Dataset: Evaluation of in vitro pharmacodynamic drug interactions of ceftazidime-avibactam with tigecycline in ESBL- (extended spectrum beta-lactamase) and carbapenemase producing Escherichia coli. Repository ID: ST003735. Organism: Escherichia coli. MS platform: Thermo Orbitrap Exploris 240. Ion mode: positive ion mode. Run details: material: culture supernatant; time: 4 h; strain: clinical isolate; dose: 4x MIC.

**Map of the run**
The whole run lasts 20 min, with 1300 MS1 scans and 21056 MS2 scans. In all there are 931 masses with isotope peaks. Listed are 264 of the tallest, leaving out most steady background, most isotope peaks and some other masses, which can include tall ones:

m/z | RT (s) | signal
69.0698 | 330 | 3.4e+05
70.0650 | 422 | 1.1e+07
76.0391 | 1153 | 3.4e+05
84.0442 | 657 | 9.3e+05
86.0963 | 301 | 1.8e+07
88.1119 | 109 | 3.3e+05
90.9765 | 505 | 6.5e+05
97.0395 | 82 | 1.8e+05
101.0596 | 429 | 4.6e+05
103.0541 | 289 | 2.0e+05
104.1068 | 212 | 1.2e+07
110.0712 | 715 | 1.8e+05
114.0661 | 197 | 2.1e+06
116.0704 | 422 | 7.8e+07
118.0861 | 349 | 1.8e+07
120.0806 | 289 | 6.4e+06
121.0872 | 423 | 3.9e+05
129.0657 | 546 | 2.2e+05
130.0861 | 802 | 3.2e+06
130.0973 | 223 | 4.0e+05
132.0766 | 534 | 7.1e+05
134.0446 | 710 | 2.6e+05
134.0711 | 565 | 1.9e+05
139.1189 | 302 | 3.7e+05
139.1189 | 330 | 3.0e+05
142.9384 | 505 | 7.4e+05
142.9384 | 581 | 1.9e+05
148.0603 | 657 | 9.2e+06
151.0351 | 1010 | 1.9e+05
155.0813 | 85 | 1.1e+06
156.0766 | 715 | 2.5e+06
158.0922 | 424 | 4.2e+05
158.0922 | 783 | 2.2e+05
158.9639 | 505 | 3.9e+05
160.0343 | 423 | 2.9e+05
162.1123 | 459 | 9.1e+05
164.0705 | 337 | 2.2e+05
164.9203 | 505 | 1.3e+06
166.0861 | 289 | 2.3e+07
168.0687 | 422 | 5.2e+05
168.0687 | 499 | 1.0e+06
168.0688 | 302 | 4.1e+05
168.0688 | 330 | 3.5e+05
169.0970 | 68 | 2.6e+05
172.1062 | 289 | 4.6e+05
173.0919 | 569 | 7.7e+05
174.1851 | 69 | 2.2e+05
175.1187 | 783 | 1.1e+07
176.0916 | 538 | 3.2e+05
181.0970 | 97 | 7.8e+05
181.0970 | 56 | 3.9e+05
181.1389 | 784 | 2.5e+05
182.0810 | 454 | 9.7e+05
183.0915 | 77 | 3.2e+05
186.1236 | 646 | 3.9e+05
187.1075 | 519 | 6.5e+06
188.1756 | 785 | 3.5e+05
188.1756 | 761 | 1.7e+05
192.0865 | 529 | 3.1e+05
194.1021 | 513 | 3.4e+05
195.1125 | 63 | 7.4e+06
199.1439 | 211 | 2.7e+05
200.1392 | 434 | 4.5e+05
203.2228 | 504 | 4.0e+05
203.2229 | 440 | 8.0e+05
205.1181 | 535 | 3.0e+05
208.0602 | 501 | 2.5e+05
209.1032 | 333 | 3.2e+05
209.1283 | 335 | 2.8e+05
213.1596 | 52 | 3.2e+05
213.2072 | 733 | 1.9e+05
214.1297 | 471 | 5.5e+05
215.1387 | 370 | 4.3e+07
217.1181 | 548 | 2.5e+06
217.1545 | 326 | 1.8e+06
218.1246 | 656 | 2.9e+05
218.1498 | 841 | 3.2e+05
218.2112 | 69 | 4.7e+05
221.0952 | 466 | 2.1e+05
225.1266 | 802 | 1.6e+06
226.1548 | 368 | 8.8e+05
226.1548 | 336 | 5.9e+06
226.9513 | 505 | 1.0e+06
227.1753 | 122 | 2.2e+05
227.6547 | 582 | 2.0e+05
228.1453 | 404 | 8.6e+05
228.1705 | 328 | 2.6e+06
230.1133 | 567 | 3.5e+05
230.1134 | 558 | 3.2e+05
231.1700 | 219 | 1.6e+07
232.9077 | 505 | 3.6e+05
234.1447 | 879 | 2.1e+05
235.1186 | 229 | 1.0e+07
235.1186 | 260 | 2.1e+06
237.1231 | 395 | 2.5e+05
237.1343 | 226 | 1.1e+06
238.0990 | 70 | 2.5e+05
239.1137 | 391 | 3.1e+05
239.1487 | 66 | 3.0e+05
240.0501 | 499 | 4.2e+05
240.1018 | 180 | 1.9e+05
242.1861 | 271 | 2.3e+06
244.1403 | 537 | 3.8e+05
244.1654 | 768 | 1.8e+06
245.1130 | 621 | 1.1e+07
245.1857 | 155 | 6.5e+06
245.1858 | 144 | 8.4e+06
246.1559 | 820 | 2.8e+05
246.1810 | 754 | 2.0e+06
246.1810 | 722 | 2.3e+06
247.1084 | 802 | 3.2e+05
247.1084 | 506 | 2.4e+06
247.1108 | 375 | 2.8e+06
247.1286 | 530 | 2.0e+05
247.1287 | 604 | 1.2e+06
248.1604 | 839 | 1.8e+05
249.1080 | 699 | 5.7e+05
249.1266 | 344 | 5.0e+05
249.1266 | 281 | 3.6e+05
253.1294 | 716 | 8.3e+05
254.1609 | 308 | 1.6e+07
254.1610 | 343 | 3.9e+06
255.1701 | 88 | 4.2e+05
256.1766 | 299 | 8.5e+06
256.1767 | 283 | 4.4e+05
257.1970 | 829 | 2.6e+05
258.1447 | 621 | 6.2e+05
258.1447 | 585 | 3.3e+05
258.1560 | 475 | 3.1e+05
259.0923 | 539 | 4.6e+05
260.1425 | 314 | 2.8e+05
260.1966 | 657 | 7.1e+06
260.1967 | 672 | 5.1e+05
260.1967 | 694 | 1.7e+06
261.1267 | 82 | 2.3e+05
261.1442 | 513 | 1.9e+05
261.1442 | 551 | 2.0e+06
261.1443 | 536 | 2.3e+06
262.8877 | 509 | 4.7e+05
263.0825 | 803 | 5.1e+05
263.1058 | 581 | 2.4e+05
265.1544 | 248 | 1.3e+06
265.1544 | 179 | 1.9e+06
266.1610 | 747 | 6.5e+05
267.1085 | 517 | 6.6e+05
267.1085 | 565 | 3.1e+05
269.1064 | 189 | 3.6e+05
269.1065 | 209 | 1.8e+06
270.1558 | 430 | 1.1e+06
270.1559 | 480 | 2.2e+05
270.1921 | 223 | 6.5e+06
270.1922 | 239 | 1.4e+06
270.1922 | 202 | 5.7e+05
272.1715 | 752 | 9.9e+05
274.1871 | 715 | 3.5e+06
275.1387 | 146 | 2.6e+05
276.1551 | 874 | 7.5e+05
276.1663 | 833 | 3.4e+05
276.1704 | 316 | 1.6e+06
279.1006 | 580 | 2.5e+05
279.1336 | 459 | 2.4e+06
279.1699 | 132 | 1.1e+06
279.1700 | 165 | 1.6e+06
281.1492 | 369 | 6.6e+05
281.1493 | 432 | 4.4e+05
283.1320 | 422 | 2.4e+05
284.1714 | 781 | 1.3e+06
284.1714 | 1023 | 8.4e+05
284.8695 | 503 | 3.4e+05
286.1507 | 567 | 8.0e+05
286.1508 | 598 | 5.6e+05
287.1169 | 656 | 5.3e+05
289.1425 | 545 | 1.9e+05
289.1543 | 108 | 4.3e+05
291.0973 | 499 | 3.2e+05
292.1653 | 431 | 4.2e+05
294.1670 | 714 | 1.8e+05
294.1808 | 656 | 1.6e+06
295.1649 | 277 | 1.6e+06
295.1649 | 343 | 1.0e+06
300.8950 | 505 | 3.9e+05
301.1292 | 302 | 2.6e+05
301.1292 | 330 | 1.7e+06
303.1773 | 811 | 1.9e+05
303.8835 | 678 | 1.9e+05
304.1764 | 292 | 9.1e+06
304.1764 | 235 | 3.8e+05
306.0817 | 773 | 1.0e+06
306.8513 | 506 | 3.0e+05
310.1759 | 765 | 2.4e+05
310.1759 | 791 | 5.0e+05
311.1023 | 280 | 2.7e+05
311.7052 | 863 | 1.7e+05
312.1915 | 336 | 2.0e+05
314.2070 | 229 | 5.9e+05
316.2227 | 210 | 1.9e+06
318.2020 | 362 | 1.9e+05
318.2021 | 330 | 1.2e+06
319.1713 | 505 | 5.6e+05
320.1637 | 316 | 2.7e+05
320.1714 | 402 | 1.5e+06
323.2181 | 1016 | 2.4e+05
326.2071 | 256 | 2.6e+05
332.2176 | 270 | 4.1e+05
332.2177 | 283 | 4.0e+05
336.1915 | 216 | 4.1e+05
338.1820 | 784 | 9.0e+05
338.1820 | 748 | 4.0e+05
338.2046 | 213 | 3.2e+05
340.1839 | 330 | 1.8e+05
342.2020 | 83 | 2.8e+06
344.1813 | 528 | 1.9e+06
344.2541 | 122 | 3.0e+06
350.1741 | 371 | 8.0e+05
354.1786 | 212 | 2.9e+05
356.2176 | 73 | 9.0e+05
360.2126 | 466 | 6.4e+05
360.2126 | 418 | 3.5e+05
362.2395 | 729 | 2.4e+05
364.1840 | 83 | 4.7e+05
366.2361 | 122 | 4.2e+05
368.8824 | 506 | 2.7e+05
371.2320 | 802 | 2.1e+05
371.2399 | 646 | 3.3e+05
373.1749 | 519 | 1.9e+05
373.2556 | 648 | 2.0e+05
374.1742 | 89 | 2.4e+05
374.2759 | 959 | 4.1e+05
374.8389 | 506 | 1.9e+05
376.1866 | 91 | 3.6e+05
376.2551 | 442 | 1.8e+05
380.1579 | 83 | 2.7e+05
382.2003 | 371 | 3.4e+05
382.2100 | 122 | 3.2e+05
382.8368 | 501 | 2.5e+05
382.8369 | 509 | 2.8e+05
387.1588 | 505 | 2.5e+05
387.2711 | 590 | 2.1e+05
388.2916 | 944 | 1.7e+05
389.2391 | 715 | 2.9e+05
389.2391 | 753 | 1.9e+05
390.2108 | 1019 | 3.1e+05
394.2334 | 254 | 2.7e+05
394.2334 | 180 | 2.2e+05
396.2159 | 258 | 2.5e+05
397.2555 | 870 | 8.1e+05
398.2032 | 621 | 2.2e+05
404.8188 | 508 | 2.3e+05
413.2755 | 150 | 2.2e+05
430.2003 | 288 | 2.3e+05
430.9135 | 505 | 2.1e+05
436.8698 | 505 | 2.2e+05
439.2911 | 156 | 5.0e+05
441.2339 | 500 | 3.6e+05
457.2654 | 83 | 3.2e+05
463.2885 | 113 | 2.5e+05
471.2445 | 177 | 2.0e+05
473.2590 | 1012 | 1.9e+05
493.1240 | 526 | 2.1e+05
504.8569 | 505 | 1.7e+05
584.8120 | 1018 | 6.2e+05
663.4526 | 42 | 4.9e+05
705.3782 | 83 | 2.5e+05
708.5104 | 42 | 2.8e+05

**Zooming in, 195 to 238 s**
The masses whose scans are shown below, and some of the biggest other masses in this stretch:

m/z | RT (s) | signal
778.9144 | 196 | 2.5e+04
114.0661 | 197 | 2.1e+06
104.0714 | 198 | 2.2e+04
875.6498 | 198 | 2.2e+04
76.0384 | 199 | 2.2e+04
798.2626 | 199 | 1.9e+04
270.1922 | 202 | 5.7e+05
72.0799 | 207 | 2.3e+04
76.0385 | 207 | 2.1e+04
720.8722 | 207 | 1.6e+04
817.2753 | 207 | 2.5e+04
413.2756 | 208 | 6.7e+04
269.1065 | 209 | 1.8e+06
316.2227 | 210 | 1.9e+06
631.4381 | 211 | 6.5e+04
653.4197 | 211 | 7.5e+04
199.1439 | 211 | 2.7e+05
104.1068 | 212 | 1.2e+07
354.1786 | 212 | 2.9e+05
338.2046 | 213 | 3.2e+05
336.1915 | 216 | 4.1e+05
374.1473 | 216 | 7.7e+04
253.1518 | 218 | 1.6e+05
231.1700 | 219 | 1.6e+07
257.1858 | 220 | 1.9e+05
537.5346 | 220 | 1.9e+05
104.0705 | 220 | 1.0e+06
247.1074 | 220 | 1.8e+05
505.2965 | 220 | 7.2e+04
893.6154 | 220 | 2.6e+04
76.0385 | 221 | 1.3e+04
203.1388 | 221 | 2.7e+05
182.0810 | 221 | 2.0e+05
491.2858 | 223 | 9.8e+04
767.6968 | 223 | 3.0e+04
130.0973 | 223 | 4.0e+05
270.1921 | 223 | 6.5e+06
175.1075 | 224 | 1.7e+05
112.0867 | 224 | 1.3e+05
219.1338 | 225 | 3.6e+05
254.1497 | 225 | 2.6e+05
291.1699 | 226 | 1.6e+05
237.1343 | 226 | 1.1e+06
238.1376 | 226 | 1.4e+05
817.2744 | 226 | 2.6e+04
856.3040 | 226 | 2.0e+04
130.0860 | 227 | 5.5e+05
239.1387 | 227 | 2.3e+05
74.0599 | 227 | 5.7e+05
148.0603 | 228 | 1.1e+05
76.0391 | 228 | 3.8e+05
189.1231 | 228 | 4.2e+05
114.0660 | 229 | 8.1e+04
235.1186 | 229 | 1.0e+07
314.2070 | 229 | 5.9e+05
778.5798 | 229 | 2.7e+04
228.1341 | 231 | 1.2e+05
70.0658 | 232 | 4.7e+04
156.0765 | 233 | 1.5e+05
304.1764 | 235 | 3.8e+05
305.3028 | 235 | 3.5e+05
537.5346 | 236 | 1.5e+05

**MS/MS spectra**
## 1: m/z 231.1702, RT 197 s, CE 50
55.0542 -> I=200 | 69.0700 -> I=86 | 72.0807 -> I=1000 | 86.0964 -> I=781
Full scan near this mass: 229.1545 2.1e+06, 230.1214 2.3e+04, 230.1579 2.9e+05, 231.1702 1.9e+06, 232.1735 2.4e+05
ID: [M+H]+ of C11H22N2O3; a weak lead is ValylIsoleucine, CCC(C)C(NC(=O)C(N)C(C)C)C(=O)O or something close to it. Likely class: Carboxylic acids and derivatives.
Peak formulas, by exact mass:
- 55.0542 = C4H7+
- 69.0700 = C5H9+
- 72.0807 = C4H10N+
- 86.0964 = C5H12N+

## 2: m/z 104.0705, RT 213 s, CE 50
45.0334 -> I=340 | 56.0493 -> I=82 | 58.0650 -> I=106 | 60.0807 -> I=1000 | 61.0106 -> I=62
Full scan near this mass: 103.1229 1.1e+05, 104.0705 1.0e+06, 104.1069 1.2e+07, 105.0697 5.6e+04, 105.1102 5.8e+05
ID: Ion C4H10NO2+, likely [M+H]+ of C4H9NO2; structure open.
Chance of each structure:
- 3-aminoisobutanoic acid, CC(CN)C(=O)O as [M+H]+ (10%)
- carboxy(trimethyl)azanium, C[N+](C)(C)C(=O)O as [M]+ (6%)
- gamma-Aminobutyric acid, NCCCC(=O)O as [M+H]+ (4%)
- none of these (80%)
Peak formulas, by exact mass:
- 45.0334 = C2H5O+
- 56.0493 = C3H6N+
- 58.0650 = C3H8N+
- 60.0807 = C3H10N+

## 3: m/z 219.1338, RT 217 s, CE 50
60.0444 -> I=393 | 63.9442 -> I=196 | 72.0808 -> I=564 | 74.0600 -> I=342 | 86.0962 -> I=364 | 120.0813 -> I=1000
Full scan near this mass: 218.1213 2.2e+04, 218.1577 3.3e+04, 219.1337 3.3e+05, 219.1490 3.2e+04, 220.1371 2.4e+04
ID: Ion C9H19N2O4+, likely [M+H]+ of C9H18N2O4; structure open. Likely class: Carboxylic acids and derivatives.
Peak formulas, by exact mass:
- 60.0444 = C2H6NO+
- 72.0808 = C4H10N+
- 74.0600 = C3H8NO+
- 86.0962 = C5H12N+
- 120.0813 = C8H10N+

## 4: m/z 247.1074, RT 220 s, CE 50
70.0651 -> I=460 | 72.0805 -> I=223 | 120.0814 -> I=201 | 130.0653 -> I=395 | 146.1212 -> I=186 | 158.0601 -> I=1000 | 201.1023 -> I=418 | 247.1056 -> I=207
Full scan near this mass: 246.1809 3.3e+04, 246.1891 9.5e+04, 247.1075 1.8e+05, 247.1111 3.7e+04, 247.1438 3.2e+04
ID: Ion C13H15N2O3+, likely [M+H]+ of C13H14N2O3; structure open.
Chance of each structure for C13H14N2O3 [M+H]+:
- CC1NC(C(=O)O)CC12C(=O)Nc1ccccc12 (in silico) (15%)
- none of these (85%)
Peak formulas, by exact mass:
- 70.0651 = C4H8N+
- 72.0805 = C4H10N+
- 120.0814 = C8H10N+
- 130.0653 = C9H8N+
- 158.0601 = C10H8NO+
- 201.1023 = C12H13N2O+
- 247.1056 = C13H15N2O3+ precursor

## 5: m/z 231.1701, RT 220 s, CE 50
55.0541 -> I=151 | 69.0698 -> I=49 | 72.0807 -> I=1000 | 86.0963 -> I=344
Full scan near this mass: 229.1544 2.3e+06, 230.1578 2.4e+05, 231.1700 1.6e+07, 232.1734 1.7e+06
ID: Ion C11H23N2O3+, likely [M+H]+ of C11H22N2O3; structure open. Likely class: Carboxylic acids and derivatives.
Chance of each structure for C11H22N2O3 [M+H]+:
- Valylleucine, CC(C)CC(NC(=O)C(N)C(C)C)C(=O)O (8%)
- ValylIsoleucine, CCC(C)C(NC(=O)C(N)C(C)C)C(=O)O (5%)
- none of these (87%)
Peak formulas, by exact mass:
- 55.0541 = C4H7+
- 69.0698 = C5H9+
- 72.0807 = C4H10N+
- 86.0963 = C5H12N+

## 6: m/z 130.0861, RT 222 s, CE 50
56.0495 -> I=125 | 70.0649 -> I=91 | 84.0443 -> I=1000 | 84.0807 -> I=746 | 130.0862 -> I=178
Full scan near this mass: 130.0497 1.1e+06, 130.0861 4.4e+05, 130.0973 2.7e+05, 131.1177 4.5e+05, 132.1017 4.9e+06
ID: [M+H]+ of C6H11NO2; best candidate, uncertain: Pipecolic acid, O=C(O)C1CCCCN1. Likely class: Carboxylic acids and derivatives. The spectrum may be mixed.
Chance of each structure for C6H11NO2 [M+H]+:
- Pipecolic acid, O=C(O)C1CCCCN1 (69%)
- none of these (31%)
Peak formulas, by exact mass:
- 56.0495 = C3H6N+
- 70.0649 = C4H8N+
- 84.0443 = C4H6NO+
- 84.0807 = C5H10N+
- 130.0862 = C6H12NO2+ precursor

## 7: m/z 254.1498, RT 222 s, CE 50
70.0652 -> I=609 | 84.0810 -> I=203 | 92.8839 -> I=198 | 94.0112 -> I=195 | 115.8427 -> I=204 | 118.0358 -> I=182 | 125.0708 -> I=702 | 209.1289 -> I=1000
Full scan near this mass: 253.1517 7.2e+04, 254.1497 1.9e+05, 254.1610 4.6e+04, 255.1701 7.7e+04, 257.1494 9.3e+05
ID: Best ion formula, uncertain: C12H20N3O3+.
Peak formulas, by exact mass:
- 70.0652 = C4H8N+
- 84.0810 = C5H10N+
- 125.0708 = C6H9N2O+
- 209.1289 = C11H17N2O2+

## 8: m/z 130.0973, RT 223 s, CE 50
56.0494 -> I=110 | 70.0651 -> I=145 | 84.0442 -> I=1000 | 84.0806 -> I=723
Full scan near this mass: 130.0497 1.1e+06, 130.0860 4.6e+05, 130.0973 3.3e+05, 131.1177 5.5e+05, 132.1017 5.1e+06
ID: Ion formula C5H12N3O+; adduct and structure open.
Chance of each structure for C5H11N3O [M+H]+:
- 4-guanidinobutanal, N=C(N)NCCCC=O (24%)
- 2-hydroxypyrrolidine-1-carboximidamide, N=C(N)N1CCCC1O (4%)
- none of these (72%)
Peak formulas, by exact mass:
- 56.0494 = C3H6N+
- 70.0651 = C4H8N+
- 84.0442 = C4H6NO+

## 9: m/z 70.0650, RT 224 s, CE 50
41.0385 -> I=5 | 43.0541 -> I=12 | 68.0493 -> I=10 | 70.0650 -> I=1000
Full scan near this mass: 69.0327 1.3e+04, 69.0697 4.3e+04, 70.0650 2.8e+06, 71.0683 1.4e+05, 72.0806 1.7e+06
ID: Ion formula C4H8N+; adduct and structure open.
Peak formulas, by exact mass:
- 41.0385 = C3H5+
- 43.0541 = C3H7+
- 70.0650 = C4H8N+ precursor

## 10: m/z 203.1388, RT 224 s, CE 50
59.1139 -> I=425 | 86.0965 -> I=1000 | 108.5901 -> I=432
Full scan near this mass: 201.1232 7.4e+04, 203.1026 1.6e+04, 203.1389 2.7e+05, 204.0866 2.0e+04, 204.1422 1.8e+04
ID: Best ion formula, uncertain: C9H19N2O3+. A better scan would help confirm this.
Chance of each structure for C9H18N2O3 [M+H]+:
- Leu-ala, CC(C)CC(N)C(=O)NC(C)C(=O)O (15%)
- none of these (85%)
Peak formulas, by exact mass:
- 86.0965 = C5H12N+

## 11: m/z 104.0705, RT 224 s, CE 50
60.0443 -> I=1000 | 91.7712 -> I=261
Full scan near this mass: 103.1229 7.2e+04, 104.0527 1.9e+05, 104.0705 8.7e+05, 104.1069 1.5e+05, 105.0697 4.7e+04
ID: Ion formula C4H10NO2+; adduct and structure open. Another ion of the same compound would help confirm this.
Peak formulas, by exact mass:
- 60.0443 = C2H6NO+

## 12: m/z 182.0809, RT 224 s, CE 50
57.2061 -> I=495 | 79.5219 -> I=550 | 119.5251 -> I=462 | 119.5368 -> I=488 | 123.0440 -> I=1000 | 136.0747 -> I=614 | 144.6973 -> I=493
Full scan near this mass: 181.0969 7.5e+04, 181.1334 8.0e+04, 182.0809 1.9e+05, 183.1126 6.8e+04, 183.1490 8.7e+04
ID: Ion formula C9H12NO3+; adduct and structure open. A better scan would help confirm this. Some main peaks are unassigned, so the spectrum may be mixed.

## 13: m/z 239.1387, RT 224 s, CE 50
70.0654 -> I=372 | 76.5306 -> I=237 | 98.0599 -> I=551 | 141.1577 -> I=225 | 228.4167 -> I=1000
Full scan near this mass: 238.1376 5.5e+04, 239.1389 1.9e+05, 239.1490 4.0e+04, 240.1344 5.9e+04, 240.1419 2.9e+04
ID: Ion formula C12H19N2O3+; adduct and structure open. Some main peaks are unassigned, so the spectrum may be mixed.

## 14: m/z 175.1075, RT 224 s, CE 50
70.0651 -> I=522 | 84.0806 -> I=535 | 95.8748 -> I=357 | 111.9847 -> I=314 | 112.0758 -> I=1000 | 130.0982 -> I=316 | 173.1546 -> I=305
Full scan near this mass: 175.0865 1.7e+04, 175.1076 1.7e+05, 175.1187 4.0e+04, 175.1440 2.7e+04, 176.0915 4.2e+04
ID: Ion formula C7H15N2O3+; adduct and structure open. Likely class: Carboxylic acids and derivatives.
Peak formulas, by exact mass:
- 70.0651 = C4H8N+
- 84.0806 = C5H10N+
- 112.0758 = C6H10NO+

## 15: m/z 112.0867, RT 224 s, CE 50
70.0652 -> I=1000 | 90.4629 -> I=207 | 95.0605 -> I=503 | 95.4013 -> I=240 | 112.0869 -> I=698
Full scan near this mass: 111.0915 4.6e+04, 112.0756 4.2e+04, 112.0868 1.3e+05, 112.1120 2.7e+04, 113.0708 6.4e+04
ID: Ion C5H10N3+, likely [M+H]+ of C5H9N3; structure open.
Chance of each structure for C5H9N3 [M+H]+:
- 2,5-dihydropyrrole-1-carboximidamide, N=C(N)N1CC=CC1 (10%)
- Histamine, NCCc1c[nH]cn1 (6%)
- 6-methyl-4,5-dihydropyrimidin-2-amine, CC1=NC(N)=NCC1 (4%)
- none of these (80%)
Peak formulas, by exact mass:
- 70.0652 = C4H8N+
- 95.0605 = C5H7N2+
- 112.0869 = C5H10N3+ precursor

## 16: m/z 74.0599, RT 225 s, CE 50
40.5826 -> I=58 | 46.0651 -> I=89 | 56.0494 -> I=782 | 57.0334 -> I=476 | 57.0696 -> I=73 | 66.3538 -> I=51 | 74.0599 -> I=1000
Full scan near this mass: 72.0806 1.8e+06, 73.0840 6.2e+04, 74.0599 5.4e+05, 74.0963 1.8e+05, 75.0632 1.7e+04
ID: Ion C3H8NO+, likely [M+H]+ of C3H7NO; structure open.
Chance of each structure for C3H7NO [M+H]+:
- Aminoacetone, CC(=O)CN (39%)
- Propanamide, CCC(N)=O (9%)
- 2-aminoprop-2-en-1-ol, C=C(N)CO (3%)
- none of these (49%)
Peak formulas, by exact mass:
- 46.0651 = C2H8N+
- 56.0494 = C3H6N+
- 57.0334 = C3H5O+
- 74.0599 = C3H8NO+ precursor

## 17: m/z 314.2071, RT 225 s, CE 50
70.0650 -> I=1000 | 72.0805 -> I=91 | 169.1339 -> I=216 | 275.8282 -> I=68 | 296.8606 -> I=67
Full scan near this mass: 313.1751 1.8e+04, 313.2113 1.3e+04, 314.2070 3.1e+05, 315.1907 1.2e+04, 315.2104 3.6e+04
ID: [M+H]+ of C15H27N3O4; a weak lead is Pro-Val-Val, CC(C)C(NC(=O)C(NC(=O)C1CCCN1)C(C)C)C(=O)O or something close to it.
Peak formulas, by exact mass:
- 70.0650 = C4H8N+
- 72.0805 = C4H10N+
- 169.1339 = C9H17N2O+

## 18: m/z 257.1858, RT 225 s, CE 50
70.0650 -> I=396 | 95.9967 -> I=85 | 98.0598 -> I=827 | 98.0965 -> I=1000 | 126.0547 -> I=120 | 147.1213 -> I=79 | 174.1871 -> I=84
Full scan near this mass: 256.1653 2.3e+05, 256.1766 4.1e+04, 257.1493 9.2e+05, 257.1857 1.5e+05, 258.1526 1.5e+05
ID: Best ion formula, uncertain: C13H25N2O3+. The spectrum may be mixed.
Peak formulas, by exact mass:
- 70.0650 = C4H8N+
- 98.0598 = C5H8NO+
- 98.0965 = C6H12N+
- 126.0547 = C6H8NO2+

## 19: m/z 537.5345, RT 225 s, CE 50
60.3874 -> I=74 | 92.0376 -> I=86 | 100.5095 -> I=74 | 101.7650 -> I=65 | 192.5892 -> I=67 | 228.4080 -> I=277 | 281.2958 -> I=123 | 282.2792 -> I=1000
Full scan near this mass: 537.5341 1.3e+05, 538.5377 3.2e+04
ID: Ion formula C34H69N2O2+; adduct and structure open. Likely class: Fatty Acyls.
Peak formulas, by exact mass:
- 281.2958 = C18H37N2+
- 282.2792 = C18H36NO+

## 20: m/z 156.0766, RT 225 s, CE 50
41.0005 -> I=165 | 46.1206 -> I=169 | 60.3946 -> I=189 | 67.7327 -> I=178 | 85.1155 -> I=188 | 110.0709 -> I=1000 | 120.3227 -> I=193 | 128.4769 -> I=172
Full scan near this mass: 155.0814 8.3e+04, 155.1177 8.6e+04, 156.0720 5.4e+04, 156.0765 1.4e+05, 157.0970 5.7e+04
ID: Ion C6H10N3O2+, likely [M+H]+ of C6H9N3O2; structure open. Some main peaks are unassigned, so the spectrum may be mixed.

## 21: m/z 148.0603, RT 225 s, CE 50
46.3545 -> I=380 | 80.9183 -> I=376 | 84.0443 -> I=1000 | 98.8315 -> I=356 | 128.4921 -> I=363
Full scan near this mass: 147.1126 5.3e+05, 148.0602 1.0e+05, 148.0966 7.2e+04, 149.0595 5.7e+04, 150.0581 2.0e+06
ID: Ion formula C5H10NO4+; adduct and structure open. A better scan would help confirm this. Some main peaks are unassigned, so the spectrum may be mixed. The spectrum may be mixed.

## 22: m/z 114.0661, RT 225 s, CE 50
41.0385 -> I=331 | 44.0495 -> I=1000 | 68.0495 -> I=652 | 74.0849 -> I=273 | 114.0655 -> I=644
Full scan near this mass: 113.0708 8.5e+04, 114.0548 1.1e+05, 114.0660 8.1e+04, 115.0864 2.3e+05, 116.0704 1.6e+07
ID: Ion C4H8N3O+, likely [M+H]+ of C4H7N3O; structure open. The spectrum may be mixed.
Peak formulas, by exact mass:
- 41.0385 = C3H5+
- 44.0495 = C2H6N+
- 114.0655 = C4H8N3O+ precursor

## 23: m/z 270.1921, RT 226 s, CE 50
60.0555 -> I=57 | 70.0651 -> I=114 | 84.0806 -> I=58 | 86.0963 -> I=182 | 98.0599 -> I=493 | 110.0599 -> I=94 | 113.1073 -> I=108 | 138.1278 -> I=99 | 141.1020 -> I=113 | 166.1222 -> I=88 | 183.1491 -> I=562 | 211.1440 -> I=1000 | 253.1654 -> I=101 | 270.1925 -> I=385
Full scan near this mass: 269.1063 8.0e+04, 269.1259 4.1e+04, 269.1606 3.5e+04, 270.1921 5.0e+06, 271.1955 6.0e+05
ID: Ion C12H24N5O2+, likely [M+H]+ of C12H23N5O2; structure open. Likely class: Carboxylic acids and derivatives.
Chance of each structure for C12H23N5O2 [M+H]+:
- cyclo(L-Leu-Arg), CC(C)CC1NC(=O)C(CCCNC(=N)N)NC1=O (44%)
- CCC(C)C1NC(=O)C(CCCNC(=N)N)NC1=O (in silico) (7%)
- none of these (49%)
Peak formulas, by exact mass:
- 70.0651 = C4H8N+
- 84.0806 = C5H10N+
- 86.0963 = C5H12N+
- 98.0599 = C5H8NO+
- 110.0599 = C6H8NO+
- 113.1073 = C6H13N2+
- 138.1278 = C9H16N+
- 141.1020 = C7H13N2O+
- 166.1222 = C10H16NO+
- 183.1491 = C10H19N2O+
- 211.1440 = C11H19N2O2+
- 253.1654 = C12H21N4O2+
- 270.1925 = C12H24N5O2+ precursor

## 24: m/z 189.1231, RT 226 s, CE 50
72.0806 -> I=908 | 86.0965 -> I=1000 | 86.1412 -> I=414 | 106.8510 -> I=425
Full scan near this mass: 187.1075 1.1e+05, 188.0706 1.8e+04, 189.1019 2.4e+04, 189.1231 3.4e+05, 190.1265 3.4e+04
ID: Ion formula C8H17N2O3+; adduct and structure open. Likely class: Carboxylic acids and derivatives.
Peak formulas, by exact mass:
- 72.0806 = C4H10N+
- 86.0965 = C5H12N+

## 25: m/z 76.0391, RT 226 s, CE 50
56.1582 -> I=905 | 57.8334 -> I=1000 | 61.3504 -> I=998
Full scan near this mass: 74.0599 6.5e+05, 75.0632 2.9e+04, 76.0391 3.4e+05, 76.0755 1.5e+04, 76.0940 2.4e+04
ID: Best ion formula, uncertain: C2H6NO2+. A better scan would help confirm this. Some main peaks are unassigned, so the spectrum may be mixed.

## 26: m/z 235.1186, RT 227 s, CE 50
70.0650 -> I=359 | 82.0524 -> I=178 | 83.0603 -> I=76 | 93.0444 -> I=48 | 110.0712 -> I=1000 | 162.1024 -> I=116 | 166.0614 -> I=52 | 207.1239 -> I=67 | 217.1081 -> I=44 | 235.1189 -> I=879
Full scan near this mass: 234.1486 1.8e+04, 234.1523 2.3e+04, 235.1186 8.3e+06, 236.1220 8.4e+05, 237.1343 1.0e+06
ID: Putatively Cyclo(his-pro) (C11H14N4O2, [M+H]+): O=C1NC(Cc2cnc[nH]2)C(=O)N2CCCC12. (Organic acids and derivatives / Carboxylic acids and derivatives).
Peak formulas, by exact mass:
- 70.0650 = C4H8N+
- 83.0603 = C4H7N2+
- 93.0444 = C5H5N2+
- 110.0712 = C5H8N3+
- 162.1024 = C9H12N3+
- 166.0614 = C7H8N3O2+
- 207.1239 = C10H15N4O+
- 217.1081 = C11H13N4O+
- 235.1189 = C11H15N4O2+ precursor

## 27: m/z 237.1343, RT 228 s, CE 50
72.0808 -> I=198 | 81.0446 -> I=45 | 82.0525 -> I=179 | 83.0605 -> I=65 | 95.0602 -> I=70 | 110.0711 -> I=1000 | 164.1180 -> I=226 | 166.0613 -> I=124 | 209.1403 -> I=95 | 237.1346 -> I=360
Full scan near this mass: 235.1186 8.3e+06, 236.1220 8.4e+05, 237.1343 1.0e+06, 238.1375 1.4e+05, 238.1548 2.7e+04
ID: Ion formula C11H17N4O2+; adduct and structure open. Likely class: Carboxylic acids and derivatives.
Peak formulas, by exact mass:
- 72.0808 = C4H10N+
- 81.0446 = C4H5N2+
- 83.0605 = C4H7N2+
- 95.0602 = C5H7N2+
- 110.0711 = C5H8N3+
- 164.1180 = C9H14N3+
- 166.0613 = C7H8N3O2+
- 209.1403 = C10H17N4O+
- 237.1346 = C11H17N4O2+ precursor

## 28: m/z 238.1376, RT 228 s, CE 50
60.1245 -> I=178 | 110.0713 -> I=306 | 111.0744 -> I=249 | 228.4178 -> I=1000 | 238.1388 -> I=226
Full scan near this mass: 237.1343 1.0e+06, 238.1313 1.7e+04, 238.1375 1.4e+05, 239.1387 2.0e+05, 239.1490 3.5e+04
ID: Ion formula C11H17N4O2+; adduct and structure open. What was isolated is the M+1 isotope of that ion.

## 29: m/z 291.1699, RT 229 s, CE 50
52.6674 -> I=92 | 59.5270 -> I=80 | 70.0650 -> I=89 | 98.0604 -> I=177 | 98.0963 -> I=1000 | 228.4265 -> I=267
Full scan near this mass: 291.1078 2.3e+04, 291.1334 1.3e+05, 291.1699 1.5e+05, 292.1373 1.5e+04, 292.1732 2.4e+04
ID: [M+H]+ of C16H22N2O3; a weak lead is ethyl piperidinoacetylaminobenzoate, CCOC(=O)c1ccc(NC(=O)CN2CCCCC2)cc1 or something close to it. Likely class: Benzene and substituted derivatives. The spectrum may be mixed.
Chance of each structure for C16H22N2O3 [M+H]+:
- ethyl piperidinoacetylaminobenzoate, CCOC(=O)c1ccc(NC(=O)CN2CCCCC2)cc1 (38%)
- CN1CCCCC1C(=O)NC(Cc1ccccc1)C(=O)O (5%)
- none of these (57%)
Peak formulas, by exact mass:
- 70.0650 = C4H8N+
- 98.0604 = C5H8NO+
- 98.0963 = C6H12N+

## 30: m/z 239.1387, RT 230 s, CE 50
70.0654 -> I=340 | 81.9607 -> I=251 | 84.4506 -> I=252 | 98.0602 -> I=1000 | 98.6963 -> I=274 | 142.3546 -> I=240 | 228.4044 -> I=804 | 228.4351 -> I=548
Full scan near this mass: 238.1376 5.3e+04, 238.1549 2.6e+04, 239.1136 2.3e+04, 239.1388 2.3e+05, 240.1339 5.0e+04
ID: Best ion formula, uncertain: C12H19N2O3+. Some main peaks are unassigned, so the spectrum may be mixed.

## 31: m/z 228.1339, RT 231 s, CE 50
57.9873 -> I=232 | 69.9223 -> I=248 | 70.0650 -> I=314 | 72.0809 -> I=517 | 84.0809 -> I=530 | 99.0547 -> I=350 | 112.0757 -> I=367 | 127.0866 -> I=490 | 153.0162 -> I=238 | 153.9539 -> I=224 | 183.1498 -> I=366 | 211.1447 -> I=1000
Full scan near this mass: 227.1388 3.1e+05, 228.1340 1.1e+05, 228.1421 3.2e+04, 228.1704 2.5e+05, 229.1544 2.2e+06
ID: Ion formula C10H18N3O3+; adduct and structure open. Another ion of the same compound would help confirm this. The spectrum may be mixed.
Peak formulas, by exact mass:
- 70.0650 = C4H8N+
- 72.0809 = C4H10N+
- 84.0809 = C5H10N+
- 99.0547 = C4H7N2O+
- 112.0757 = C6H10NO+
- 127.0866 = C6H11N2O+

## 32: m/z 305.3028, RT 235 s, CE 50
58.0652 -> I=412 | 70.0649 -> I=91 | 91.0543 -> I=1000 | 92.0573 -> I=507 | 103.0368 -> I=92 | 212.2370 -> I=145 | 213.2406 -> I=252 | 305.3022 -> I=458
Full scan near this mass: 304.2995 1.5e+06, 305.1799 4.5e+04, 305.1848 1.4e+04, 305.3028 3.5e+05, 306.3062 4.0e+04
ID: [M]+ of C21H38N: Benzododecinium, CCCCCCCCCCCC[N+](C)(C)Cc1ccccc1, or an isomer much like it. What was isolated is the M+1 isotope of that ion.

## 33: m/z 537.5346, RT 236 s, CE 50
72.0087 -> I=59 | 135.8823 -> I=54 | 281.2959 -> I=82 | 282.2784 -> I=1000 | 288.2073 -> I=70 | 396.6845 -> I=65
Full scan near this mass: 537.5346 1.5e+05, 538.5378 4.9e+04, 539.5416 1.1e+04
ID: Ion formula C34H69N2O2+; adduct and structure open.
Chance of each structure for C34H68N2O2 [M+H]+:
- N-[2-(hexadecanoylamino)ethyl]hexadecanamide, CCCCCCCCCCCCCCCC(=O)NCCNC(=O)CCCCCCCCCCCCCCC (43%)
- 2-hexyl-N-[2-(2-hexyldecanoylamino)ethyl]decanamide, CCCCCCCCC(CCCCCC)C(=O)NCCNC(=O)C(CCCCCC)CCCCCCCC (6%)
- none of these (51%)
Peak formulas, by exact mass:
- 72.0087 = C2H2NO2+
- 281.2959 = C18H37N2+
- 282.2784 = C18H36NO+

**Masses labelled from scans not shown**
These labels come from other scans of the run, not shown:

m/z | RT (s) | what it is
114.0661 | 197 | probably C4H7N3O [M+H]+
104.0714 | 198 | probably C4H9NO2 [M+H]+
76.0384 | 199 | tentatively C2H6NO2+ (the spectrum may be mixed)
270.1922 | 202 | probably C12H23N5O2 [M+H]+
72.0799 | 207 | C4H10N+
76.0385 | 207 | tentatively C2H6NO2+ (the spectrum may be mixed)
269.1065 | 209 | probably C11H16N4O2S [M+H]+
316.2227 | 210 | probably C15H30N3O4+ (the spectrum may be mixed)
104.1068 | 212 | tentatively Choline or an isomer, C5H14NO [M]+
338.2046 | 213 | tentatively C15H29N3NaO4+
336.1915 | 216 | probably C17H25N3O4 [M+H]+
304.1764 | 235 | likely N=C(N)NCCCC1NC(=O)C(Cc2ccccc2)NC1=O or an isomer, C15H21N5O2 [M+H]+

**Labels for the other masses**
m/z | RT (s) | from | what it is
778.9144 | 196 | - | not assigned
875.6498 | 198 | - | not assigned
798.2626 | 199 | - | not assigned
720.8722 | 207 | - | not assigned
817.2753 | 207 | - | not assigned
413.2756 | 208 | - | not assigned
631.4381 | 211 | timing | probably [2M+H]+ of the molecule that gives 316.2227 (C15H29N3O4)
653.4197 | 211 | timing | probably [2M+Na]+ of the molecule that gives 316.2227 (C15H29N3O4)
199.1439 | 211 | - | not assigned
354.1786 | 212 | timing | probably [M+K]+ of the molecule that gives 316.2227 (C15H29N3O4)
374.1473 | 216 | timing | probably [M+K]+ of the molecule that gives 336.1915 (C17H25N3O4)
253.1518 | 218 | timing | probably [M+Na]+ of the molecule that gives 231.1700 (tentatively ValylIsoleucine or an isomer)
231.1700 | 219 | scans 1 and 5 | tentatively ValylIsoleucine or an isomer, C11H22N2O3 [M+H]+
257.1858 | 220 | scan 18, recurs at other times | tentatively C13H25N2O3+ (the spectrum may be mixed) (perhaps background, or a peak's tail)
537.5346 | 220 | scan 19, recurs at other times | C34H69N2O2+ (perhaps background, or a peak's tail)
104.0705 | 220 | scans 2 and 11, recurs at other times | probably C4H9NO2 [M+H]+ (perhaps background, or a peak's tail)
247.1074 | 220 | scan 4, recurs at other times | probably C13H14N2O3 [M+H]+ (perhaps background, or a peak's tail)
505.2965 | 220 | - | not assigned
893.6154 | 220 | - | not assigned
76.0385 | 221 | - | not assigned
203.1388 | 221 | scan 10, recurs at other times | tentatively C9H19N2O3+ (perhaps background, or a peak's tail)
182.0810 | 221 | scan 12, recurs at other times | probably C9H12NO3+ (the spectrum may be mixed) (perhaps background, or a peak's tail)
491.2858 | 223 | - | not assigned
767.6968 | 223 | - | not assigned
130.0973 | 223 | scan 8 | C5H12N3O+
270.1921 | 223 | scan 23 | probably C12H23N5O2 [M+H]+
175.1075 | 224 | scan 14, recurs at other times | C7H15N2O3+ (perhaps background, or a peak's tail)
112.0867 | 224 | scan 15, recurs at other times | probably C5H9N3 [M+H]+ (perhaps background, or a peak's tail)
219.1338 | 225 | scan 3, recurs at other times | probably C9H18N2O4 [M+H]+ (perhaps background, or a peak's tail)
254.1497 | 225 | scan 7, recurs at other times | tentatively C12H20N3O3+ (perhaps background, or a peak's tail)
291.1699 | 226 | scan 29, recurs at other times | tentatively ethyl piperidinoacetylaminobenzoate or an isomer, C16H22N2O3 [M+H]+ (the spectrum may be mixed) (perhaps background, or a peak's tail)
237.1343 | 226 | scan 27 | C11H17N4O2+
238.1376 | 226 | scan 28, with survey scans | probably an isotope peak of 237.1343
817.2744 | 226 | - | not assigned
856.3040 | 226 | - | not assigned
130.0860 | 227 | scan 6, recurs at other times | tentatively Pipecolic acid, C6H11NO2 [M+H]+ (the spectrum may be mixed) (perhaps background, or a peak's tail)
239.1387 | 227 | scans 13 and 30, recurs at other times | probably C12H19N2O3+ (the spectrum may be mixed) (perhaps background, or a peak's tail)
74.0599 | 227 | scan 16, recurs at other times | probably C3H7NO [M+H]+ (perhaps background, or a peak's tail)
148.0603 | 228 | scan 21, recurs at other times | probably C5H10NO4+ (the spectrum may be mixed) (perhaps background, or a peak's tail)
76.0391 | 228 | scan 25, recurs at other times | tentatively C2H6NO2+ (the spectrum may be mixed) (perhaps background, or a peak's tail)
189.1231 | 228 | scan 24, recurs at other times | C8H17N2O3+ (perhaps background, or a peak's tail)
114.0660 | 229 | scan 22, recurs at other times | probably C4H7N3O [M+H]+ (the spectrum may be mixed) (perhaps background, or a peak's tail)
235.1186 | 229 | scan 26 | putatively Cyclo(his-pro), C11H14N4O2 [M+H]+
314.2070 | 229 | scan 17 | tentatively Pro-Val-Val or an isomer, C15H27N3O4 [M+H]+
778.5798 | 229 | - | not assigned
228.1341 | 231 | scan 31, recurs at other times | probably C10H18N3O3+ (the spectrum may be mixed) (perhaps background, or a peak's tail)
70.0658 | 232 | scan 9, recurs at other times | C4H8N+ (perhaps background, or a peak's tail)
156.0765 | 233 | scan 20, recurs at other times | probably C6H9N3O2 [M+H]+ (the spectrum may be mixed) (perhaps background, or a peak's tail)
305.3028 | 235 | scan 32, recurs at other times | perhaps an isotope peak of C21H38N+ (perhaps background, or a peak's tail)
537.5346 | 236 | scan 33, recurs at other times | C34H69N2O2+ (perhaps background, or a peak's tail)

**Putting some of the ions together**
- At 210 s, 4 masses probably come from one molecule, C15H29N3O4: 316.2227 [M+H]+, 354.1786 [M+K]+, 631.4381 [2M+H]+ and 653.4197 [2M+Na]+.
- At 216 s, 2 masses probably come from one molecule, C17H25N3O4: 336.1915 [M+H]+ and 374.1473 [M+K]+.
- At 219 s, 2 masses probably come from one molecule, tentatively ValylIsoleucine or an isomer (C11H22N2O3): 231.1700 [M+H]+ and 253.1518 [M+Na]+.